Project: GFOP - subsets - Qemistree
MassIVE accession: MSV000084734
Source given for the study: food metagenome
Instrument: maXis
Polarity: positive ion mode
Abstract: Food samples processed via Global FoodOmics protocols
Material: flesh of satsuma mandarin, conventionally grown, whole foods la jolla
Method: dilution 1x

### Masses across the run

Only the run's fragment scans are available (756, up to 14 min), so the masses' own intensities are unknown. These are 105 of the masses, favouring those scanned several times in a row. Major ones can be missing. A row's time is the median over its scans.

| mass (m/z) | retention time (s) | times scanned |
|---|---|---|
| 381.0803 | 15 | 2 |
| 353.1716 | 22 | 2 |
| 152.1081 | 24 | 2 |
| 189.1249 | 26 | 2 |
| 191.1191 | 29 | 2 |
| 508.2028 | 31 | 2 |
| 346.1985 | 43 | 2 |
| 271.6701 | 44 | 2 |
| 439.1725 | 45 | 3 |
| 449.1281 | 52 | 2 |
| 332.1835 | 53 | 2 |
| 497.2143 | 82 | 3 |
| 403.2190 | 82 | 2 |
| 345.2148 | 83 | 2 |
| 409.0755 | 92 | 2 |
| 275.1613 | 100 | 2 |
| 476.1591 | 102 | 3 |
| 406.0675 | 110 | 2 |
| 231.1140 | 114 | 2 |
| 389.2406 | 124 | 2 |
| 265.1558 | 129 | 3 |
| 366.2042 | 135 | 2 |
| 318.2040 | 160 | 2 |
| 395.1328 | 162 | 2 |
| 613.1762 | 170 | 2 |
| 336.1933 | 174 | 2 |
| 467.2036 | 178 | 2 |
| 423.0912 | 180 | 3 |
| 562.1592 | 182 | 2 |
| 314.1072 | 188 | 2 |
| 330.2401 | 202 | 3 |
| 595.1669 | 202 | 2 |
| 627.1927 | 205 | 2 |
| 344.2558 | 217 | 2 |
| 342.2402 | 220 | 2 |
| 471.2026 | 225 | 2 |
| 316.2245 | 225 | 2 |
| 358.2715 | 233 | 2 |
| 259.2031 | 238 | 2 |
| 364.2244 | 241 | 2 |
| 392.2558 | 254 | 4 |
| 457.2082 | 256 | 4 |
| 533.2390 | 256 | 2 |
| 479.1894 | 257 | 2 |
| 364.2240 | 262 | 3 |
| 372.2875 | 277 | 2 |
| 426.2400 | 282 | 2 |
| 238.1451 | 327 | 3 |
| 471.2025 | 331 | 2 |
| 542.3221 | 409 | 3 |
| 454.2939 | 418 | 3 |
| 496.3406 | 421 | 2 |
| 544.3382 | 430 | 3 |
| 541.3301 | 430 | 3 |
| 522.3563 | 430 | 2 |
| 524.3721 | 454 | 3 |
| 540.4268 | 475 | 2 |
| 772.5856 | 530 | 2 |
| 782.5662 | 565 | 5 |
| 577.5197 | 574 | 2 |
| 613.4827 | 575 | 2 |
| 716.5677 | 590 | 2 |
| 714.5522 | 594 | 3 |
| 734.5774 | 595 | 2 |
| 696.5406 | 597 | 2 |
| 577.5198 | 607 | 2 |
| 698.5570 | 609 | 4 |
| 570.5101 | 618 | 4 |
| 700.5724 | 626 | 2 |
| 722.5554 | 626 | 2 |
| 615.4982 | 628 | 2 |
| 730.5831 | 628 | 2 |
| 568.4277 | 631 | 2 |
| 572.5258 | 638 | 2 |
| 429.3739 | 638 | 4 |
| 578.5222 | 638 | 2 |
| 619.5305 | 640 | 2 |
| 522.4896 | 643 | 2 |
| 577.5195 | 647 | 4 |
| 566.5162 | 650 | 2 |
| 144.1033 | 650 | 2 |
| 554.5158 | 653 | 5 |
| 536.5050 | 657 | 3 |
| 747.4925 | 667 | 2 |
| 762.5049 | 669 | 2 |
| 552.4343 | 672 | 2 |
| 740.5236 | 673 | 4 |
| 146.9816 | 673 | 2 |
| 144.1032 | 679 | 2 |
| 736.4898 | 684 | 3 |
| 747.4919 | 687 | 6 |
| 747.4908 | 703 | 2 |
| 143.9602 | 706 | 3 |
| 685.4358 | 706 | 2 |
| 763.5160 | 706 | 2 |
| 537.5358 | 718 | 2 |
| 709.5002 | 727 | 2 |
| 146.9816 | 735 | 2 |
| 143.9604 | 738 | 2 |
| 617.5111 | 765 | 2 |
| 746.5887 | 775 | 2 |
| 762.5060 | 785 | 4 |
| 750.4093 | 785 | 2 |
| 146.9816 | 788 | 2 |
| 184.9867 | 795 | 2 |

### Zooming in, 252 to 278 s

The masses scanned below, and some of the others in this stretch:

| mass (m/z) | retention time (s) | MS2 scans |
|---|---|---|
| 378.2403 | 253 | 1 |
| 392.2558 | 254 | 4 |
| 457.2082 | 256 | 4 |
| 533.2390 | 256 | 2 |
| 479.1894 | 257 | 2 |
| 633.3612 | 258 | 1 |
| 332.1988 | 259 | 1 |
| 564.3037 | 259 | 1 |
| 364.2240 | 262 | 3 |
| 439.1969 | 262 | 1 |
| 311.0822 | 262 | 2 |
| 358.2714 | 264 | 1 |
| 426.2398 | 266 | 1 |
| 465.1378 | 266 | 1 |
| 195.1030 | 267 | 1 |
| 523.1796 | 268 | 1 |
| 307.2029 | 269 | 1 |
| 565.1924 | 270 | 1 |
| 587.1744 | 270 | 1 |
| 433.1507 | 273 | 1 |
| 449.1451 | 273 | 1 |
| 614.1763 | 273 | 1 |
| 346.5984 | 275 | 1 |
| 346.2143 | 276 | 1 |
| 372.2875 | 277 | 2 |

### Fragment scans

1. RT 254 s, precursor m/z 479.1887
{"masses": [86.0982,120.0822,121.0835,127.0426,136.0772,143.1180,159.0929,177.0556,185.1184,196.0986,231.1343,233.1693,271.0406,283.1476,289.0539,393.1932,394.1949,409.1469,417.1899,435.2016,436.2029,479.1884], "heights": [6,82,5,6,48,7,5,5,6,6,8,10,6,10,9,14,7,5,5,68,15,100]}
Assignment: Neutral losses: CO2 to 435.2016, C3H2O3 to 393.1932. By mass alone: 120.0822 C8H10N+, 86.0982 C5H12N+. Possible markers: 120.0822 (phenylalanine immonium). Formula candidates: C19H31N2O12+, score 0.23. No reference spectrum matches.

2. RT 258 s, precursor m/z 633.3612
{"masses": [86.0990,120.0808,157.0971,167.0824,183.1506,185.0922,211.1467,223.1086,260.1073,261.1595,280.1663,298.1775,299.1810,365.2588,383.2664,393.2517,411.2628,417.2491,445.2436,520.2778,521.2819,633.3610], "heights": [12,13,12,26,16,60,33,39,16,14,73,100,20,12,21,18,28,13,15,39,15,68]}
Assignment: Best ion formula, uncertain: C31H49N6O8+. This spectrum alone may not be enough to confirm it.
Peak assignments:
  120.0808 C8H10N+
  167.0824 C8H11N2O2+
  183.1506 C10H19N2O+
  211.1467 C11H19N2O2+
  223.1086 C11H15N2O3+
  298.1775 C14H24N3O4+
  520.2778 C25H38N5O7+
  633.3610 C31H49N6O8+ (precursor)

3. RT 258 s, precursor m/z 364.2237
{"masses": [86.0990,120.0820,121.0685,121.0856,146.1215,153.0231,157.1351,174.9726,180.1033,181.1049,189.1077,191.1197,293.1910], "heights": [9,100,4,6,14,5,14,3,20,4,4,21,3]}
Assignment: Ion C19H30N3O4+, likely [M+H]+ of C19H29N3O4; structure open. This scan alone may not settle the call.
Peak assignments:
  120.0820 C8H10N+
  157.1351 C8H17N2O+
  180.1033 C10H14NO2+
  191.1197 C11H15N2O+

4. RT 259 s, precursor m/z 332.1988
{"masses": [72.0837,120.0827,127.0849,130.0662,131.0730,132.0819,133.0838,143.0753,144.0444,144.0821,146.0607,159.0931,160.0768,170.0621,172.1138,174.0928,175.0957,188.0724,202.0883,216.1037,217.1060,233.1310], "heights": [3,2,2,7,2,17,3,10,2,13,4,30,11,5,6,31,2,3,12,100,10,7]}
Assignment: Ion C18H26N3O3+, likely [M+H]+ of C18H25N3O3; structure open. Likely class: Carboxylic acids and derivatives.
Chance of each structure for C18H25N3O3 [M+H]+:
  CCOC(=O)C(Cc1c[nH]c2ccccc12)NC(=O)C(N)C(C)C (in silico): 0.22
  other: 0.78
Peak assignments:
  130.0662 C9H8N+
  132.0819 C9H10N+
  144.0821 C10H10N+
  159.0931 C10H11N2+
  160.0768 C10H10NO+
  170.0621 C11H8NO+
  172.1138 C12H14N+
  174.0928 C11H12NO+
  202.0883 C12H12NO2+
  216.1037 C13H14NO2+
  233.1310 C13H17N2O2+

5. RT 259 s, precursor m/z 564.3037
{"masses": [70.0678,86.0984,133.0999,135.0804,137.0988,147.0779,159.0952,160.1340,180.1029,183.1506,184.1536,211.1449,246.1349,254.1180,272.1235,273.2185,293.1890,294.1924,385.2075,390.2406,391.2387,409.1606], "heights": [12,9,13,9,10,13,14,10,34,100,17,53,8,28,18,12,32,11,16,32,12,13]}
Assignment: Best ion formula, uncertain: C26H46NO12+. This spectrum alone may not be enough to confirm it.

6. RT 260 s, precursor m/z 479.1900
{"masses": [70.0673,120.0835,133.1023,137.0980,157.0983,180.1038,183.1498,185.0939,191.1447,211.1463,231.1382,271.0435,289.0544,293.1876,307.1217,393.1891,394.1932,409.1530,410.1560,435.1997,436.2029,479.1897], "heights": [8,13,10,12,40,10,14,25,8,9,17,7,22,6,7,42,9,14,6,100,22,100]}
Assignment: Ion C22H32NaO10+, likely [M+Na]+ of C22H32O10; structure open. This scan alone may not settle the call.
Peak assignments:
  133.1023 C10H13+
  137.0980 C9H13O+
  185.0939 C11H14NaO+
  191.1447 C13H19O+
  271.0435 C9H12NaO8+
  289.0544 C9H14NaO9+
  293.1876 C19H26NaO+
  307.1217 C16H19O6+
  393.1891 C19H30NaO7+
  435.1997 C21H32NaO8+
  479.1897 C22H32NaO10+ (precursor)

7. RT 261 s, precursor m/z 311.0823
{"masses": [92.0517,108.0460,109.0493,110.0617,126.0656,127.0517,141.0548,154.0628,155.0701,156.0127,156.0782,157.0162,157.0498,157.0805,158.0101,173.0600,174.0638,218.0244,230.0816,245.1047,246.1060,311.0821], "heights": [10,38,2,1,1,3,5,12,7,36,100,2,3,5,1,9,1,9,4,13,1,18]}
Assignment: [M+H]+ of C12H14N4O4S, probably Sulfadimethoxine, COc1cc(NS(=O)(=O)c2ccc(N)cc2)nc(OC)n1. Likely class: Benzene and substituted derivatives.
Chance of each structure for C12H14N4O4S [M+H]+:
  Sulfadimethoxine, COc1cc(NS(=O)(=O)c2ccc(N)cc2)nc(OC)n1: 0.79
  sulphamoprine, COc1cc(OC)nc(NS(=O)(=O)c2ccc(N)cc2)n1: 0.09
  Sulfadoxine, COc1ncnc(NS(=O)(=O)c2ccc(N)cc2)c1OC: 0.05
  other: 0.07
Peak assignments:
  92.0517 C6H6N+ (piece *c1ccc(N)cc1)
  108.0460 C6H6NO+
  141.0548 C7H9O3+
  154.0628 C6H8N3O2+ (piece *Nc1cc(OC)nc(OC)n1)
  156.0127 C6H6NO2S+ (piece *S(=O)(=O)c1ccc(N)cc1)
  156.0782 C6H10N3O2+ (piece *Nc1cc(OC)nc(OC)n1)
  218.0244 C6H8N3O4S+ (piece *S(=O)(=O)Nc1cc(OC)nc(OC)n1)
  245.1047 C12H13N4O2+
  311.0821 C12H15N4O4S+ (precursor)

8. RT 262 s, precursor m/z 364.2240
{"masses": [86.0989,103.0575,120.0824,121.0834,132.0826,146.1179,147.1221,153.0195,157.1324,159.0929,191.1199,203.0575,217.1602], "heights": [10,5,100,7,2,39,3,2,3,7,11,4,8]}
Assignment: Ion C19H30N3O4+, likely [M+H]+ of C19H29N3O4; structure open.
Peak assignments:
  120.0824 C8H10N+
  146.1179 C7H16NO2+
  159.0929 C10H11N2+
  191.1199 C11H15N2O+
  217.1602 C15H21O+

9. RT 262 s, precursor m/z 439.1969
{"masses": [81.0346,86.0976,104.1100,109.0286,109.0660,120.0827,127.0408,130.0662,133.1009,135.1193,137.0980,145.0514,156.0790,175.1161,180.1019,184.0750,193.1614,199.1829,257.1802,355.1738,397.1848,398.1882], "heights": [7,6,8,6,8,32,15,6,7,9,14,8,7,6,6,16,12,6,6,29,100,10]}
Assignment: By mass alone: 135.1193 C10H15+, 86.0976 C5H12N+. No confident formula. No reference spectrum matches.

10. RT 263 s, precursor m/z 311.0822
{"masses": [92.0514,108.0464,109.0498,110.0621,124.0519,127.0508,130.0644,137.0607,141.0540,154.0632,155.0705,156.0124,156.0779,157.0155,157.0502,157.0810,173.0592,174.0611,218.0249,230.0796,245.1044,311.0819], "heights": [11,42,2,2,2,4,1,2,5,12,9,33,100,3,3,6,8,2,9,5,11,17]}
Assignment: [M+H]+ of C12H14N4O4S, probably Sulfadimethoxine, COc1cc(NS(=O)(=O)c2ccc(N)cc2)nc(OC)n1. Likely class: Benzene and substituted derivatives.
Chance of each structure for C12H14N4O4S [M+H]+:
  Sulfadimethoxine, COc1cc(NS(=O)(=O)c2ccc(N)cc2)nc(OC)n1: 0.79
  sulphamoprine, COc1cc(OC)nc(NS(=O)(=O)c2ccc(N)cc2)n1: 0.09
  Sulfadoxine, COc1ncnc(NS(=O)(=O)c2ccc(N)cc2)c1OC: 0.05
  other: 0.07
Peak assignments:
  92.0514 C6H6N+ (piece *c1ccc(N)cc1)
  108.0464 C6H6NO+
  127.0508 C5H7N2O2+
  154.0632 C6H8N3O2+ (piece *Nc1cc(OC)nc(OC)n1)
  155.0705 C8H11O3+
  156.0124 C6H6NO2S+ (piece *S(=O)(=O)c1ccc(N)cc1)
  156.0779 C6H10N3O2+ (piece *Nc1cc(OC)nc(OC)n1)
  218.0249 C6H8N3O4S+ (piece *S(=O)(=O)Nc1cc(OC)nc(OC)n1)
  245.1044 C12H13N4O2+
  311.0819 C12H15N4O4S+ (precursor)

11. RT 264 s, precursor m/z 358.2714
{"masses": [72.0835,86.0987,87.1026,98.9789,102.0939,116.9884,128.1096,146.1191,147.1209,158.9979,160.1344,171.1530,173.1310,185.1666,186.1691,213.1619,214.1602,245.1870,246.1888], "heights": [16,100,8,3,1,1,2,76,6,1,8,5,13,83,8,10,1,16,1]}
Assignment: Ion C18H36N3O4+, likely [M+H]+ of C18H35N3O4; structure open. Likely class: Polypeptides.
Peak assignments:
  86.0987 C5H12N+
  146.1191 C7H16NO2+
  160.1344 C8H18NO2+
  173.1310 C8H17N2O2+
  185.1666 C10H21N2O+
  213.1619 C11H21N2O2+
  245.1870 C12H25N2O3+

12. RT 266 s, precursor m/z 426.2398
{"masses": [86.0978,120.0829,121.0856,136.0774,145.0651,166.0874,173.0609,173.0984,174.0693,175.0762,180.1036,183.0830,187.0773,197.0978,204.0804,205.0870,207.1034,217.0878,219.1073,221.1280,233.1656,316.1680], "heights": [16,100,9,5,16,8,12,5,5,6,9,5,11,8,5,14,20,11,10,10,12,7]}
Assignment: Tentatively Leu-Phe-Phe, CC(C)CC(N)C(=O)NC(Cc1ccccc1)C(=O)NC(Cc1ccccc1)C(=O)O or a related isomer (C24H31N3O4, [M+H]+).
Chance of each structure for C24H31N3O4 [M+H]+:
  Leu-Phe-Phe, CC(C)CC(N)C(=O)NC(Cc1ccccc1)C(=O)NC(Cc1ccccc1)C(=O)O: 0.23
  Phe-Leu-Phe, CC(C)CC(NC(=O)C(N)Cc1ccccc1)C(=O)NC(Cc1ccccc1)C(=O)O: 0.18
  Phe-Phe-Leu, CC(C)CC(NC(=O)C(Cc1ccccc1)NC(=O)C(N)Cc1ccccc1)C(=O)O: 0.11
  Phe-Phe-Ile, CCC(C)C(NC(=O)C(Cc1ccccc1)NC(=O)C(N)Cc1ccccc1)C(=O)O: 0.04
  Phe-Ile-Phe, CCC(C)C(NC(=O)C(N)Cc1ccccc1)C(=O)NC(Cc1ccccc1)C(=O)O: 0.04
  other: 0.40
Peak assignments:
  86.0978 C5H12N+
  120.0829 C8H10N+
  136.0774 C8H10NO+
  145.0651 C10H9O+
  166.0874 C9H12NO2+
  173.0609 C11H9O2+
  173.0984 C12H13O+
  175.0762 C11H11O2+
  180.1036 C10H14NO2+
  183.0830 C13H11O+
  187.0773 C12H11O2+
  197.0978 C14H13O+
  205.0870 C12H13O3+
  207.1034 C12H15O3+
  217.0878 C13H13O3+
  221.1280 C12H17N2O2+
  233.1656 C14H21N2O+
  316.1680 C17H22N3O3+

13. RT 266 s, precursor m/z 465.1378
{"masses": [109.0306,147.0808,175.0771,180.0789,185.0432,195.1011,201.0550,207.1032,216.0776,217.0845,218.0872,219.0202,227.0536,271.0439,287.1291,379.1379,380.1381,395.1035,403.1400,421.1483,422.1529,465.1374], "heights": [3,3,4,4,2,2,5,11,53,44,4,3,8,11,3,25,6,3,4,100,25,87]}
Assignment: Ion C20H26NaO11+, likely [M+Na]+ of C20H26O11; structure open.
Chance of each structure for C20H26O11 [M+Na]+:
  CC=Cc1cc(OC)c(OC2OC(COC(=O)CC(=O)O)C(O)C(O)C2O)c(OC)c1 (in silico): 0.18
  other: 0.82
Peak assignments:
  207.1032 C12H15O3+
  217.0845 C11H14NaO3+
  227.0536 C8H12NaO6+
  271.0439 C9H12NaO8+
  379.1379 C17H24NaO8+
  421.1483 C19H26NaO9+
  465.1374 C20H26NaO11+ (precursor)

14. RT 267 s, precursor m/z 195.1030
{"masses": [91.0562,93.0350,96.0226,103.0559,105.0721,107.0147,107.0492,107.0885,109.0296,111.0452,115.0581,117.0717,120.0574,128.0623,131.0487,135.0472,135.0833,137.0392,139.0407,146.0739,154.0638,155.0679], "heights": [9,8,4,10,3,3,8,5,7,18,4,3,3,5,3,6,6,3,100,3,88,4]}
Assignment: Ion formula C11H15O3+; adduct and structure open. Likely class: Phenols.
Peak assignments:
  91.0562 C7H7+
  93.0350 C6H5O+
  103.0559 C8H7+
  107.0492 C7H7O+
  109.0296 C6H5O2+
  111.0452 C6H7O2+
  139.0407 C7H7O3+

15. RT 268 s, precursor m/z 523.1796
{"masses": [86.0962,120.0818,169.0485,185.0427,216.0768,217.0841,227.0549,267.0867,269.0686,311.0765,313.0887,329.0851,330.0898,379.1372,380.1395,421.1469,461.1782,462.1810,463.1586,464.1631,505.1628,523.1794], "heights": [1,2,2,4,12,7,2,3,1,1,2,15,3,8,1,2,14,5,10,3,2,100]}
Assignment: Neutral losses: C2H4O2 to 463.1586. By mass alone: 120.0818 C8H10N+, 86.0962 C5H12N+. Formula candidates: C20H31N2O14+, score 0.14. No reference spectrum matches.

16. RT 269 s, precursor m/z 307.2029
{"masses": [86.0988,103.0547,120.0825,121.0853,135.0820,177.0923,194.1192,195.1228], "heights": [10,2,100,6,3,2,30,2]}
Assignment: Ion C17H27N2O3+, likely [M+H]+ of C17H26N2O3; structure open. Likely class: Carboxylic acids and derivatives.
Chance of each structure for C17H26N2O3 [M+H]+:
  CCOC(=O)C(Cc1ccccc1)NC(=O)C(N)CC(C)C: 0.07
  CCOC(=O)C(Cc1ccccc1)NC(=O)C(N)C(C)CC (in silico): 0.06
  other: 0.87
Peak assignments:
  120.0825 C8H10N+
  194.1192 C11H16NO2+

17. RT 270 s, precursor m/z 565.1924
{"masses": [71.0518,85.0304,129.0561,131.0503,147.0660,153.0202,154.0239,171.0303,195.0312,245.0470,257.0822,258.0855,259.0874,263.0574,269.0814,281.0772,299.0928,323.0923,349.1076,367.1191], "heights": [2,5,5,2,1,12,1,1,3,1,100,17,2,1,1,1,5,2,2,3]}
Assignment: Tentatively CC1OC(OCC2OC(Oc3cc(O)c4c(c3)OC(c3ccccc3)CC4=O)C(O)C(O)C2O)C(O)C(O)C1O or a related isomer (C27H32O13, [M+H]+). Likely class: Flavonoids.
Chance of each structure for C27H32O13 [M+H]+:
  CC1OC(OCC2OC(Oc3cc(O)c4c(c3)OC(c3ccccc3)CC4=O)C(O)C(O)C2O)C(O)C(O)C1O: 0.24
  Pinocembrin 7-rhamnosylglucoside, CC1OC(OC2C(Oc3cc(O)c4c(c3)OC(c3ccccc3)CC4=O)OC(CO)C(O)C2O)C(O)C(O)C1O: 0.17
  CC1OC(OC2C(O)C(CO)OC(Oc3cc(O)c4c(c3)OC(c3ccccc3)CC4=O)C2O)C(O)C(O)C1O: 0.04
  other: 0.55
Peak assignments:
  85.0304 C4H5O2+
  129.0561 C6H9O3+
  153.0202 C7H5O4+
  257.0822 C15H13O4+
  299.0928 C17H15O5+

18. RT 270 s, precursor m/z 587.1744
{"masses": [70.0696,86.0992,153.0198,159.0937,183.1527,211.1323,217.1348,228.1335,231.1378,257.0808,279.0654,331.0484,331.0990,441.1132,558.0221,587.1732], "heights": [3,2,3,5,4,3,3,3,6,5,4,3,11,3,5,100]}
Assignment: Appears at about the same time as scan 17, and the two masses fit one molecule, C27H32O13, as [M+H]+ there and [M+Na]+ here. Tentatively CC1OC(OCC2OC(Oc3cc(O)c4c(c3)OC(c3ccccc3)CC4=O)C(O)C(O)C2O)C(O)C(O)C1O or a related isomer (C27H32O13, [M+Na]+). Likely class: Flavonoids. Another ion of the same compound would help confirm this.
Peak assignments:
  153.0198 C7H5O4+
  211.1323 C10H20NaO3+
  331.0990 C19H16NaO4+
  587.1732 C27H32NaO13+ (precursor)

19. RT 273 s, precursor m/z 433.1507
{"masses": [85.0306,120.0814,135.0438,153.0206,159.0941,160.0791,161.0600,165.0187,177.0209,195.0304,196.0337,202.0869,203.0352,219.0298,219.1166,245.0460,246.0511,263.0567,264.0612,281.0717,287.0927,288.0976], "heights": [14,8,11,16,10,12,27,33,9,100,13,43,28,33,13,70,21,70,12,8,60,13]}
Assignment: Ion C22H25O9+, likely [M+H]+ of C22H24O9; structure open. Likely class: Flavonoids.
Chance of each structure for C22H24O9 [M+H]+:
  Isosakuranetin 7-O-rhamnoside, COc1ccc(C2CC(=O)c3c(O)cc(OC4OC(C)C(O)C(O)C4O)cc3O2)cc1: 0.06
  COc1ccc(C2CC(=O)c3c(O)cc(O)c(C4OC(C)C(O)C(O)C4O)c3O2)cc1 (in silico): 0.04
  other: 0.90
Peak assignments:
  85.0306 C4H5O2+
  135.0438 C8H7O2+
  153.0206 C7H5O4+
  161.0600 C10H9O2+
  165.0187 C8H5O4+
  177.0209 C9H5O4+
  195.0304 C9H7O5+
  203.0352 C11H7O4+
  219.0298 C11H7O5+
  219.1166 C17H15+
  245.0460 C13H9O5+
  263.0567 C13H11O6+
  287.0927 C16H15O5+

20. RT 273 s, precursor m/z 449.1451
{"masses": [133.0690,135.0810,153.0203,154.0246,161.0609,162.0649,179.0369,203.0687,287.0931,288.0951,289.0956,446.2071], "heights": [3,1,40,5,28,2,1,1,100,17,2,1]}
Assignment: Likely Isosakuranin, COc1ccc(C2CC(=O)c3c(O)cc(OC4OC(CO)C(O)C(O)C4O)cc3O2)cc1 or a close isomer (C22H24O10, [M+H]+). Likely class: Flavonoids.
Chance of each structure for C22H24O10 [M+H]+:
  Isosakuranin, COc1ccc(C2CC(=O)c3c(O)cc(OC4OC(CO)C(O)C(O)C4O)cc3O2)cc1: 0.10
  other: 0.90
Peak assignments:
  153.0203 C7H5O4+
  161.0609 C10H9O2+
  287.0931 C16H15O5+

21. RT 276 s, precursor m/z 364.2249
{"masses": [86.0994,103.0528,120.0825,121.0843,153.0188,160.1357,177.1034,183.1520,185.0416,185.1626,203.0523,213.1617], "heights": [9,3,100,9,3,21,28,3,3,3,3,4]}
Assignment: Ion C19H30N3O4+, likely [M+H]+ of C19H29N3O4; structure open.
Chance of each structure for C19H29N3O4 [M+H]+:
  CCOC(=O)C(CC(C)C)NC(=O)C(Cc1ccccc1)NC(=O)CN: 0.07
  CCOC(=O)C(NC(=O)C(Cc1ccccc1)NC(=O)CN)C(C)CC: 0.05
  other: 0.88
Peak assignments:
  120.0825 C8H10N+
  160.1357 C8H18NO2+
  177.1034 C10H13N2O+
  213.1617 C11H21N2O2+

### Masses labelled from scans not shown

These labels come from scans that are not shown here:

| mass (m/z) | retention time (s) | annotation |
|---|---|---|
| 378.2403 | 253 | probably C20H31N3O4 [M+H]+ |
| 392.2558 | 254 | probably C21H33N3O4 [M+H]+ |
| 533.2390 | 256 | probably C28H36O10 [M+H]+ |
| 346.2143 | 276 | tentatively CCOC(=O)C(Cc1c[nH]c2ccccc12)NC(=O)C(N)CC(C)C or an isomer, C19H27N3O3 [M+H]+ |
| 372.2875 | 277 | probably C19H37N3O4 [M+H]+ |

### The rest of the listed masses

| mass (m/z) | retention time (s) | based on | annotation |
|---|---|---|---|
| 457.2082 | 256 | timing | probably [M+H]+ of the molecule that gives 479.1894 (C22H32O10) |
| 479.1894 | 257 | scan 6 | probably C22H32O10 [M+Na]+ |
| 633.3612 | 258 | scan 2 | tentatively C31H49N6O8+ |
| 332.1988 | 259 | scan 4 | probably C18H25N3O3 [M+H]+ |
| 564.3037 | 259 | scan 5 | tentatively C26H46NO12+ |
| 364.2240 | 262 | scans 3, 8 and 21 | probably C19H29N3O4 [M+H]+ |
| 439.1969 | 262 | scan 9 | unknown |
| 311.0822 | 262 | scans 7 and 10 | likely Sulfadimethoxine, C12H14N4O4S [M+H]+, often an added standard |
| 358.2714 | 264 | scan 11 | probably C18H35N3O4 [M+H]+ |
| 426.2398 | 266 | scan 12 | tentatively Leu-Phe-Phe or an isomer, C24H31N3O4 [M+H]+ |
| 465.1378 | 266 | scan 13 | probably C20H26O11 [M+Na]+ |
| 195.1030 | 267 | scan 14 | C11H15O3+ |
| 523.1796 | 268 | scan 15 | unknown |
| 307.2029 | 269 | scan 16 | probably C17H26N2O3 [M+H]+ |
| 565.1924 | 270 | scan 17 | tentatively CC1OC(OCC2OC(Oc3cc(O)c4c(c3)OC(c3ccccc3)CC4=O)C(O)C(O)C2O)C(O)C(O)C1O or an isomer, C27H32O13 [M+H]+ |
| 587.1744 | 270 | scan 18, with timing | probably [M+Na]+ of the molecule that gives 565.1924 (C27H32O13) |
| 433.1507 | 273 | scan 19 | probably C22H24O9 [M+H]+ |
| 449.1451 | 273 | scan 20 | likely Isosakuranin or an isomer, C22H24O10 [M+H]+ |
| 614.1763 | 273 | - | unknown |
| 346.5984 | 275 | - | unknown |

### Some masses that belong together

- At 257 s, 2 masses probably come from one molecule, C22H32O10: 479.1894 [M+Na]+ and 457.2082 [M+H]+.
- At 270 s, 2 masses probably come from one molecule, tentatively CC1OC(OCC2OC(Oc3cc(O)c4c(c3)OC(c3ccccc3)CC4=O)C(O)C(O)C2O)C(O)C(O)C1O or an isomer (C27H32O13): 565.1924 [M+H]+ and 587.1744 [M+Na]+.